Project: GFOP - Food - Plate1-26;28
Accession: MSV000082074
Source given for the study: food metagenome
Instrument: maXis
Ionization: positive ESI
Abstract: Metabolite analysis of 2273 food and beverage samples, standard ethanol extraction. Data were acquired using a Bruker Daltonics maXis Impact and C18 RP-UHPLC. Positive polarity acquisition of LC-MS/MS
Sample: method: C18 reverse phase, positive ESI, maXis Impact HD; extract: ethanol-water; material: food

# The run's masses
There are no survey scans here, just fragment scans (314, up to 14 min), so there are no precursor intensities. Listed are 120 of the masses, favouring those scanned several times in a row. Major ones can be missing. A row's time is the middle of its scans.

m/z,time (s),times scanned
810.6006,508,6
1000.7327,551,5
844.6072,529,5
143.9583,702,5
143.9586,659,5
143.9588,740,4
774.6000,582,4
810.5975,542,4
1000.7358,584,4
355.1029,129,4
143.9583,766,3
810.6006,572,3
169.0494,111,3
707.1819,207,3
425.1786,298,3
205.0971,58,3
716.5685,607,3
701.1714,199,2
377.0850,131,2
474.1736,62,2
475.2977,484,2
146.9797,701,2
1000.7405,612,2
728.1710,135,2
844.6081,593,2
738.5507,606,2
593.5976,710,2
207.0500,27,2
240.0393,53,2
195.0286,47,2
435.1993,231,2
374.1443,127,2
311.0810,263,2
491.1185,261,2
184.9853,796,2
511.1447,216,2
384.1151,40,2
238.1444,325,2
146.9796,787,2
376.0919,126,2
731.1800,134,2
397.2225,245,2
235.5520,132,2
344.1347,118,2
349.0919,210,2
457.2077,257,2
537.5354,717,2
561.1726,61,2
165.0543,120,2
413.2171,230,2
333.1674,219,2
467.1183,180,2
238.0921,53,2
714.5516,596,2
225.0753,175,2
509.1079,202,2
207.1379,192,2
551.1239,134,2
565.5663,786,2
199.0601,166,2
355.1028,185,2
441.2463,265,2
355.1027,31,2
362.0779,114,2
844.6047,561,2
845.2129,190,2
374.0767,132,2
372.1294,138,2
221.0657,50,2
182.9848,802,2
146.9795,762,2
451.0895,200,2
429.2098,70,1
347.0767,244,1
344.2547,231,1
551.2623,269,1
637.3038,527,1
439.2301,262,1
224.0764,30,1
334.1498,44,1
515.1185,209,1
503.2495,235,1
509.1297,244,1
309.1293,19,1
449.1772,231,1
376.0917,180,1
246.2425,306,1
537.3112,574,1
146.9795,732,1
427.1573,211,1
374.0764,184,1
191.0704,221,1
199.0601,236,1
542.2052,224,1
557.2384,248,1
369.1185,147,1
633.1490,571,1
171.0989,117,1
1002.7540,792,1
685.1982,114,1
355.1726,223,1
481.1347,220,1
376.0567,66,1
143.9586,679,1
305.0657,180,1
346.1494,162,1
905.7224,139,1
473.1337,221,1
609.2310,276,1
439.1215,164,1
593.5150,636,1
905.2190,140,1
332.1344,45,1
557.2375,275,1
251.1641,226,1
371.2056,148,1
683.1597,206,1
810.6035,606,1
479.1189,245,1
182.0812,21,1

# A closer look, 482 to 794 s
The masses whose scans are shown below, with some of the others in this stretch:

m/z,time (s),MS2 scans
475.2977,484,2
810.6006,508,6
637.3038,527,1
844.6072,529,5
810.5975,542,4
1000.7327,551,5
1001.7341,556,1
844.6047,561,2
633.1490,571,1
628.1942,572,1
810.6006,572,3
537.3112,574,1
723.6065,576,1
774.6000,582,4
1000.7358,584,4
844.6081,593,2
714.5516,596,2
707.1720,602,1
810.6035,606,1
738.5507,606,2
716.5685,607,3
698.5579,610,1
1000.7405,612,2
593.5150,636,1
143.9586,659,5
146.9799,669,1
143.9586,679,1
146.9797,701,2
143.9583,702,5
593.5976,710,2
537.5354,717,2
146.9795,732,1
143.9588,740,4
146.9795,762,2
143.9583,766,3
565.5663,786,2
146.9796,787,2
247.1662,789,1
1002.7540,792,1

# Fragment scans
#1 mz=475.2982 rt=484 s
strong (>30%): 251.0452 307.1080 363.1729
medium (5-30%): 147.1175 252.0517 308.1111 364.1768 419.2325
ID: Ion C28H44O4P+, likely [M+H]+ of C28H43O4P; structure open.
Annotated peaks: 251.0452 C12H12O4P+; 307.1080 C16H20O4P+; 363.1729 C20H28O4P+; 419.2325 C24H36O4P+ (C4H8 lost)

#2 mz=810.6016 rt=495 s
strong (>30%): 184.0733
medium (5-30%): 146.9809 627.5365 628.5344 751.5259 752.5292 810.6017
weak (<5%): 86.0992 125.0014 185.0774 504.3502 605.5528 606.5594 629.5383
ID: Composition C44H86NNaO8P+; not identified further. Class: Glycerophospholipids.
Annotated peaks: 146.9809 C2H5NaO4P+; 627.5365 C41H71O4+; 751.5259 C41H77NaO8P+ (C3H9N lost); 810.6017 C44H86NNaO8P+ precursor

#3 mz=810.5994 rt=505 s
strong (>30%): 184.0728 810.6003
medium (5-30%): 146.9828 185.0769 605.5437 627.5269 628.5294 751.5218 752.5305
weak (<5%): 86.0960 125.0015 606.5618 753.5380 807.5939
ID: Composition C44H86NNaO8P+; not identified further.
Annotated peaks: 86.0960 C5H12N+; 606.5618 C42H72NO+; 751.5218 C41H77NaO8P+ (C3H9N lost); 810.6003 C44H86NNaO8P+ precursor

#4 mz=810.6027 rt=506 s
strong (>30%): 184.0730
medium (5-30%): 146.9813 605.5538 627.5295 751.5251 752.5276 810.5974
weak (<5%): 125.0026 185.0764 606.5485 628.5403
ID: Composition C44H86NNaO8P+; not identified further.
Annotated peaks: 146.9813 C2H5NaO4P+; 751.5251 C41H77NaO8P+ (C3H9N lost); 810.5974 C44H86NNaO8P+ precursor

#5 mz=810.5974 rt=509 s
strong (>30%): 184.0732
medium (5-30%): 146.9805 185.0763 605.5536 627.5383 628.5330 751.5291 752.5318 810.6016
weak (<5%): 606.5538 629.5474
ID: Composition C44H86NNaO8P+; not identified further. Class: Glycerophospholipids.
Annotated peaks: 146.9805 C2H5NaO4P+; 605.5536 C42H71NO+•; 810.6016 C44H86NNaO8P+ precursor

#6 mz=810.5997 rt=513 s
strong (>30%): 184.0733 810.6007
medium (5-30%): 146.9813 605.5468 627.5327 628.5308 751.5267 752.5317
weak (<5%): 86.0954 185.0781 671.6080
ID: Composition C44H86NNaO8P+; not identified further.
Annotated peaks: 146.9813 C2H5NaO4P+; 751.5267 C41H77NaO8P+ (C3H9N lost); 810.6007 C44H86NNaO8P+ precursor

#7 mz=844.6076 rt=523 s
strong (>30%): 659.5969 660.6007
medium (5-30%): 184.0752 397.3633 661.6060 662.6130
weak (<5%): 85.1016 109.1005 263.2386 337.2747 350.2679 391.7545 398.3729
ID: PS 40:2, C46H86NO10P, [M+H]+; phosphatidylserine by its class-specific fragments. Only the total of carbons and double bonds is known.
Annotated peaks: 109.1005 C8H13+; 350.2679 C21H36NO3+; 659.5969 C43H79O4+; 660.6007 C39H83NO4P+

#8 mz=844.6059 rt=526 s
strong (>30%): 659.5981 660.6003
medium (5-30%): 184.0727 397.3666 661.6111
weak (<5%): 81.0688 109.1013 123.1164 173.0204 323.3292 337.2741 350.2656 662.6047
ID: phosphatidylserine; PS 40:2; C46H86NO10P; [M+H]+. Only the total of carbons and double bonds is known.
Annotated peaks: 123.1164 C9H15+; 337.2741 C21H37O3+; 397.3666 C25H49O3+; 659.5981 C43H79O4+; 661.6111 C43H81O4+

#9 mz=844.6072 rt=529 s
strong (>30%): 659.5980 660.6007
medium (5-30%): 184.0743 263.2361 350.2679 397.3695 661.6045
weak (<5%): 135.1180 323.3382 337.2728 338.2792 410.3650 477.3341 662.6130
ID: Lipid: PS 40:2 (C46H86NO10P, [M+H]+). Sum composition; the individual chains are not resolved.
Annotated peaks: 263.2361 C18H31O+; 337.2728 C21H37O3+; 350.2679 C21H36NO3+; 659.5980 C43H79O4+; 660.6007 C39H83NO4P+

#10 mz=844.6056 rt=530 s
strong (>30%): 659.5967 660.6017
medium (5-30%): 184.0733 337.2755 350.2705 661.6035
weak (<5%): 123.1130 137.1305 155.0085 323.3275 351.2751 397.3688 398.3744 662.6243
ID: Lipid: PS 40:2 (C46H86NO10P, [M+H]+).
Annotated peaks: 659.5967 C43H79O4+; 660.6017 C39H83NO4P+

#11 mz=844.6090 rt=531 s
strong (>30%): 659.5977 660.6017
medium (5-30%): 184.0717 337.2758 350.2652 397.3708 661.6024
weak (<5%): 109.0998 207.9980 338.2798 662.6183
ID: PS 40:2, C46H86NO10P, [M+H]+; phosphatidylserine by its class-specific fragments.
Annotated peaks: 659.5977 C43H79O4+

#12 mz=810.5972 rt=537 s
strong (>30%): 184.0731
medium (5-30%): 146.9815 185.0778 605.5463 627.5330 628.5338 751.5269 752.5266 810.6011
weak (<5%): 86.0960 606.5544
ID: Composition C44H86NNaO8P+; not identified further. Class: Glycerophospholipids.
Annotated peaks: 146.9815 C2H5NaO4P+; 751.5269 C41H77NaO8P+ (C3H9N lost); 810.6011 C44H86NNaO8P+ precursor

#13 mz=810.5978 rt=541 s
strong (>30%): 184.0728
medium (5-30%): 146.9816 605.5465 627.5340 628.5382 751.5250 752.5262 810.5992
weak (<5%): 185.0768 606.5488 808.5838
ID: Composition C44H86NNaO8P+; not identified further. Class: Glycerophospholipids.
Annotated peaks: 146.9816 C2H5NaO4P+; 751.5250 C41H77NaO8P+ (C3H9N lost); 810.5992 C44H86NNaO8P+ precursor

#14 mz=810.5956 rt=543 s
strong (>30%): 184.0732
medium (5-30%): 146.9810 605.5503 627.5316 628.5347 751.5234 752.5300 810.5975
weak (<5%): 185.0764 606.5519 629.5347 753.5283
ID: Composition C44H86NNaO8P+; not identified further.
Annotated peaks: 146.9810 C2H5NaO4P+; 605.5503 C39H73O4+; 751.5234 C41H77NaO8P+ (C3H9N lost); 810.5975 C44H86NNaO8P+ precursor

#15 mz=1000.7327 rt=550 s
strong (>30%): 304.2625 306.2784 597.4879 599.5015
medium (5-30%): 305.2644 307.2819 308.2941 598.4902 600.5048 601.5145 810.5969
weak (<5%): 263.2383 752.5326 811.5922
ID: Ion C59H103NO9P+, likely [M+H]+ of C59H102NO9P; structure open.
Chance of each structure for C59H102NO9P [M+H]+: CCC=CCC=CCC=CCCCCCCCC(=O)OC(COC(=O)CCCCCCCC=CCC=CCCCCC)COP(=O)(O)OCCNC(=O)CCCCCCCC=CCC=CCCCCC (0.12); other (0.88)
Annotated peaks: 304.2625 C20H34NO+; 306.2784 C20H36NO+; 308.2941 C20H38NO+; 597.4879 C39H65O4+; 599.5015 C39H67O4+; 601.5145 C39H69O4+; 810.5969 C46H85NO8P+

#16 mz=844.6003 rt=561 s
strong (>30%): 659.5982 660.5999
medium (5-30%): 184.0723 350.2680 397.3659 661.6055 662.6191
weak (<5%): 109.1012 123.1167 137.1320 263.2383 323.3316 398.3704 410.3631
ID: Ion C46H87NO10P+, likely [M+H]+ of C46H86NO10P; structure open.
Annotated peaks: 184.0723 C5H15NO4P+; 350.2680 C21H36NO3+; 397.3659 C25H49O3+; 659.5982 C43H79O4+

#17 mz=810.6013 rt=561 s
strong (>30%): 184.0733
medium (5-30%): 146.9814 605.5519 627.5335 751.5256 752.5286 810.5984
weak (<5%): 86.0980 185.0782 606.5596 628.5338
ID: Composition C44H86NNaO8P+; not identified further. Class: Glycerophospholipids.
Annotated peaks: 146.9814 C2H5NaO4P+; 751.5256 C41H77NaO8P+ (C3H9N lost); 810.5984 C44H86NNaO8P+ precursor

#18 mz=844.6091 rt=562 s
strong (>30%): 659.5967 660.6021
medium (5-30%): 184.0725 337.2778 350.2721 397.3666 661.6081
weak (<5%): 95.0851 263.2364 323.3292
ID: phosphatidylserine; PS 40:2; C46H86NO10P; [M+H]+.
Annotated peaks: 263.2364 C18H31O+; 397.3666 C25H49O3+; 659.5967 C43H79O4+; 660.6021 C39H83NO4P+

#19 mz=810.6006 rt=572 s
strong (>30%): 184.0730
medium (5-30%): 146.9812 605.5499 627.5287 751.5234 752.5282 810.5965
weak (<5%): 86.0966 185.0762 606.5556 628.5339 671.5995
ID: Composition C44H86NNaO8P+; not identified further.
Annotated peaks: 146.9812 C2H5NaO4P+; 627.5287 C39H72NaO4+; 751.5234 C41H77NaO8P+ (C3H9N lost); 810.5965 C44H86NNaO8P+ precursor

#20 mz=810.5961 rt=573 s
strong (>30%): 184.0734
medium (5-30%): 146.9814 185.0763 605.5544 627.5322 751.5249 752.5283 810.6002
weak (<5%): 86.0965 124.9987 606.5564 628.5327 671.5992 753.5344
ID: Composition C44H86NNaO8P+; not identified further.
Annotated peaks: 146.9814 C2H5NaO4P+; 751.5249 C41H77NaO8P+ (C3H9N lost); 810.6002 C44H86NNaO8P+ precursor

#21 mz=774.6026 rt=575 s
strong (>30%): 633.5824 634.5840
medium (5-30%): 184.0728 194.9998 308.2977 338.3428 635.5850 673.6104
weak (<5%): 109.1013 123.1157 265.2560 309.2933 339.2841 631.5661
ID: Composition C43H85NO8P+; not identified further.
Annotated peaks: 123.1157 C9H15+; 184.0728 C5H15NO4P+; 338.3428 C22H44NO+; 633.5824 C41H77O4+

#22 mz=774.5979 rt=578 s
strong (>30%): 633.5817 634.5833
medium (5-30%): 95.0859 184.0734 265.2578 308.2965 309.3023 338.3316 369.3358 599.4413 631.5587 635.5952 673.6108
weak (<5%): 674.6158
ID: Composition C43H85NO8P+; not identified further.
Annotated peaks: 95.0859 C7H11+; 184.0734 C5H15NO4P+; 369.3358 C23H45O3+; 599.4413 C34H64O6P+; 633.5817 C41H77O4+; 635.5952 C41H79O4+; 674.6158 C40H85NO4P+ (C3O4 lost)

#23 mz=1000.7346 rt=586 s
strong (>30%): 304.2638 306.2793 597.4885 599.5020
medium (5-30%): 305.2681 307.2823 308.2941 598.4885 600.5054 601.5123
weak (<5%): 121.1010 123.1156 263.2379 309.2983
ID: Ion C59H103NO9P+, likely [M+H]+ of C59H102NO9P; structure open.
Chance of each structure for C59H102NO9P [M+H]+: CCC=CCC=CCC=CCCCCCCCC(=O)OC(COC(=O)CCCCCCCC=CCC=CCCCCC)COP(=O)(O)OCCNC(=O)CCCCCCCC=CCC=CCCCCC (0.12); other (0.88)
Annotated peaks: 304.2638 C20H34NO+; 306.2793 C20H36NO+; 308.2941 C20H38NO+; 599.5020 C39H67O4+

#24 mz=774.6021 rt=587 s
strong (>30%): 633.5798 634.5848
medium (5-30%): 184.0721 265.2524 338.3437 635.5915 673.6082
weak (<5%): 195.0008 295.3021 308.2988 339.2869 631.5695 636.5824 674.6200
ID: Composition C43H85NO8P+; not identified further. Class: Glycerophospholipids.
Annotated peaks: 184.0721 C5H15NO4P+; 265.2524 C18H33O+; 633.5798 C41H77O4+; 634.5848 C37H81NO4P+

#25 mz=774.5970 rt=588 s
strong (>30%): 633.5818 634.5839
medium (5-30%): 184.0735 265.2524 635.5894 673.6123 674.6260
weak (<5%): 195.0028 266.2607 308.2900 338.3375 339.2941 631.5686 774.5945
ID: Composition C43H85NO8P+; not identified further. Class: Glycerophospholipids.
Annotated peaks: 184.0735 C5H15NO4P+; 265.2524 C18H33O+; 633.5818 C41H77O4+; 774.5945 C43H85NO8P+ precursor

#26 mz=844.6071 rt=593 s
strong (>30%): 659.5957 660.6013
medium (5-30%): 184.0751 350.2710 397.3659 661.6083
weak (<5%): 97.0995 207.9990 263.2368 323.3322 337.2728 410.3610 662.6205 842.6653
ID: PS 40:2, C46H86NO10P, [M+H]+; phosphatidylserine by its class-specific fragments. Sum composition; the individual chains are not resolved.
Annotated peaks: 397.3659 C25H49O3+; 659.5957 C43H79O4+; 660.6013 C39H83NO4P+; 661.6083 C43H81O4+

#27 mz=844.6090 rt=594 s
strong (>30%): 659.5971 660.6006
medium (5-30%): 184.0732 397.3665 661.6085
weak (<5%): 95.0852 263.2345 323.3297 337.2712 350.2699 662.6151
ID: Lipid: PS 40:2 (C46H86NO10P, [M+H]+). Sum composition; the individual chains are not resolved.
Annotated peaks: 337.2712 C21H37O3+; 350.2699 C21H36NO3+; 397.3665 C25H49O3+; 659.5971 C43H79O4+; 661.6085 C43H81O4+

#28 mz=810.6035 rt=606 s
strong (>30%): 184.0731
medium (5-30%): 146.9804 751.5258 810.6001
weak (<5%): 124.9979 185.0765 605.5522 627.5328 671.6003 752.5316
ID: Composition C44H86NNaO8P+; not identified further. Class: Glycerophospholipids.
Annotated peaks: 751.5258 C41H77NaO8P+ (C3H9N lost); 810.6001 C44H86NNaO8P+ precursor

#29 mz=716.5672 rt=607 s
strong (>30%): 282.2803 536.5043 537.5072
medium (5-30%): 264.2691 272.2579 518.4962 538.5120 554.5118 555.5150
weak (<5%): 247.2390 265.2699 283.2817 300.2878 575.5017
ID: Ion C40H78NO9+, likely [M+H]+ of C40H77NO9; structure open. Class: Sphingolipids.
Annotated peaks: 264.2691 C18H34N+; 272.2579 C16H34NO2+; 300.2878 C18H38NO2+; 536.5043 C34H66NO3+; 554.5118 C34H68NO4+

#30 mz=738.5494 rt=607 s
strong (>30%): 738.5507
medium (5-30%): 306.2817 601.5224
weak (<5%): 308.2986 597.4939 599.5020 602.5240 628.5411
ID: Appears at about the same time as scan 29, and the two masses fit one molecule, C40H77NO9, as [M+H]+ there and [M+Na]+ here. Lipid HexCer 34:1;O3 (C40H77NO9, [M+Na]+); chains and positions are not fixed. Another ion of the same compound would help confirm this.

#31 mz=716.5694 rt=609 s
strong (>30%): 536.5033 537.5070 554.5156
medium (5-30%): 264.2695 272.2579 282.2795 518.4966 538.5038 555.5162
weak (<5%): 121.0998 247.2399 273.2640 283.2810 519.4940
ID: Appears at about the same time as scan 30, and the two masses fit one molecule, C40H77NO9, as [M+Na]+ there and [M+H]+ here. That would make the ion C40H78NO9+.
Annotated peaks: 272.2579 C16H34NO2+; 282.2795 C18H36NO+; 536.5033 C34H66NO3+; 554.5156 C34H68NO4+

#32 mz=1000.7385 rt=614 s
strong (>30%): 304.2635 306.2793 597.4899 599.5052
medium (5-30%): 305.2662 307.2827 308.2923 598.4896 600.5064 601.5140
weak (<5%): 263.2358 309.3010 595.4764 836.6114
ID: Ion C59H103NO9P+, likely [M+H]+ of C59H102NO9P; structure open.
Chance of each structure for C59H102NO9P [M+H]+: CCC=CCC=CCC=CCCCCCCCC(=O)OC(COC(=O)CCCCCCCC=CCC=CCCCCC)COP(=O)(O)OCCNC(=O)CCCCCCCC=CCC=CCCCCC (0.12); other (0.88)
Annotated peaks: 304.2635 C20H34NO+; 306.2793 C20H36NO+; 308.2923 C20H38NO+; 601.5140 C39H69O4+

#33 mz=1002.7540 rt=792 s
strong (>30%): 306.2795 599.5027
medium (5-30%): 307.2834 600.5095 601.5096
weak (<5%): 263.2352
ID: Ion C59H105NO9P+, likely [M+H]+ of C59H104NO9P; structure open. Class: Glycerophospholipids.
Annotated peaks: 306.2795 C20H36NO+; 599.5027 C39H67O4+

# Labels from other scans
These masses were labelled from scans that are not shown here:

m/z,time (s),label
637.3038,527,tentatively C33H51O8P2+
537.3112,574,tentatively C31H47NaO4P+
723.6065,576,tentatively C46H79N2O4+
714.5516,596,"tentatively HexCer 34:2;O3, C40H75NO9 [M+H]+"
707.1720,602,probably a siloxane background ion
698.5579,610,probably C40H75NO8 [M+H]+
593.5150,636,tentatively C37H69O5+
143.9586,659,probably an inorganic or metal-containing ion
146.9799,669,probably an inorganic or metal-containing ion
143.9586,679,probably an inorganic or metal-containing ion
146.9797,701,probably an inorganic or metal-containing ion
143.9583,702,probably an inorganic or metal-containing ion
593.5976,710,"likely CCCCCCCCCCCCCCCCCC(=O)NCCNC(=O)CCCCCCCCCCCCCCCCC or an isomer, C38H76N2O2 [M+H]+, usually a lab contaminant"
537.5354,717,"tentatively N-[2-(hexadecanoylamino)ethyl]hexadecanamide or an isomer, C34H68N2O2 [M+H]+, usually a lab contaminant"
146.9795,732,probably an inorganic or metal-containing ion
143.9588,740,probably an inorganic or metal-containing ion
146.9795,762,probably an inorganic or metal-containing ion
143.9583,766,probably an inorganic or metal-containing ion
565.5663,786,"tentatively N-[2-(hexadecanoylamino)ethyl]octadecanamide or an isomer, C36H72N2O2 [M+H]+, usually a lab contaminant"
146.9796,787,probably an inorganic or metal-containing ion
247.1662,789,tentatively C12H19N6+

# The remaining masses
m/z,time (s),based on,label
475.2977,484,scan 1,probably C28H43O4P [M+H]+
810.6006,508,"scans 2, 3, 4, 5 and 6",C44H86NNaO8P+
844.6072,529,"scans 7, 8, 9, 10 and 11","PS 40:2, C46H86NO10P [M+H]+"
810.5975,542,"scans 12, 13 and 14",C44H86NNaO8P+
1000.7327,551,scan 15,probably C59H102NO9P [M+H]+
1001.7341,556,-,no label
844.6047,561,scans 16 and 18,"PS 40:2, C46H86NO10P [M+H]+"
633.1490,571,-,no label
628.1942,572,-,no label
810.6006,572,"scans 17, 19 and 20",C44H86NNaO8P+
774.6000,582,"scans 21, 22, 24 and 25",C43H85NO8P+
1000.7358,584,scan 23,probably C59H102NO9P [M+H]+
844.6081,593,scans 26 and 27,"PS 40:2, C46H86NO10P [M+H]+"
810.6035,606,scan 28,C44H86NNaO8P+
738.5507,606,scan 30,"likely HexCer 34:1;O3, C40H77NO9 [M+Na]+"
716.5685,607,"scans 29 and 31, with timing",probably [M+H]+ of the molecule that gives 738.5507 (likely HexCer 34:1;O3)
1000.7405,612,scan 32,probably C59H102NO9P [M+H]+
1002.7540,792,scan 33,probably C59H104NO9P [M+H]+

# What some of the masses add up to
- At 606 s, 2 masses probably come from one molecule, likely HexCer 34:1;O3 (C40H77NO9): 738.5507 [M+Na]+ and 716.5685 [M+H]+.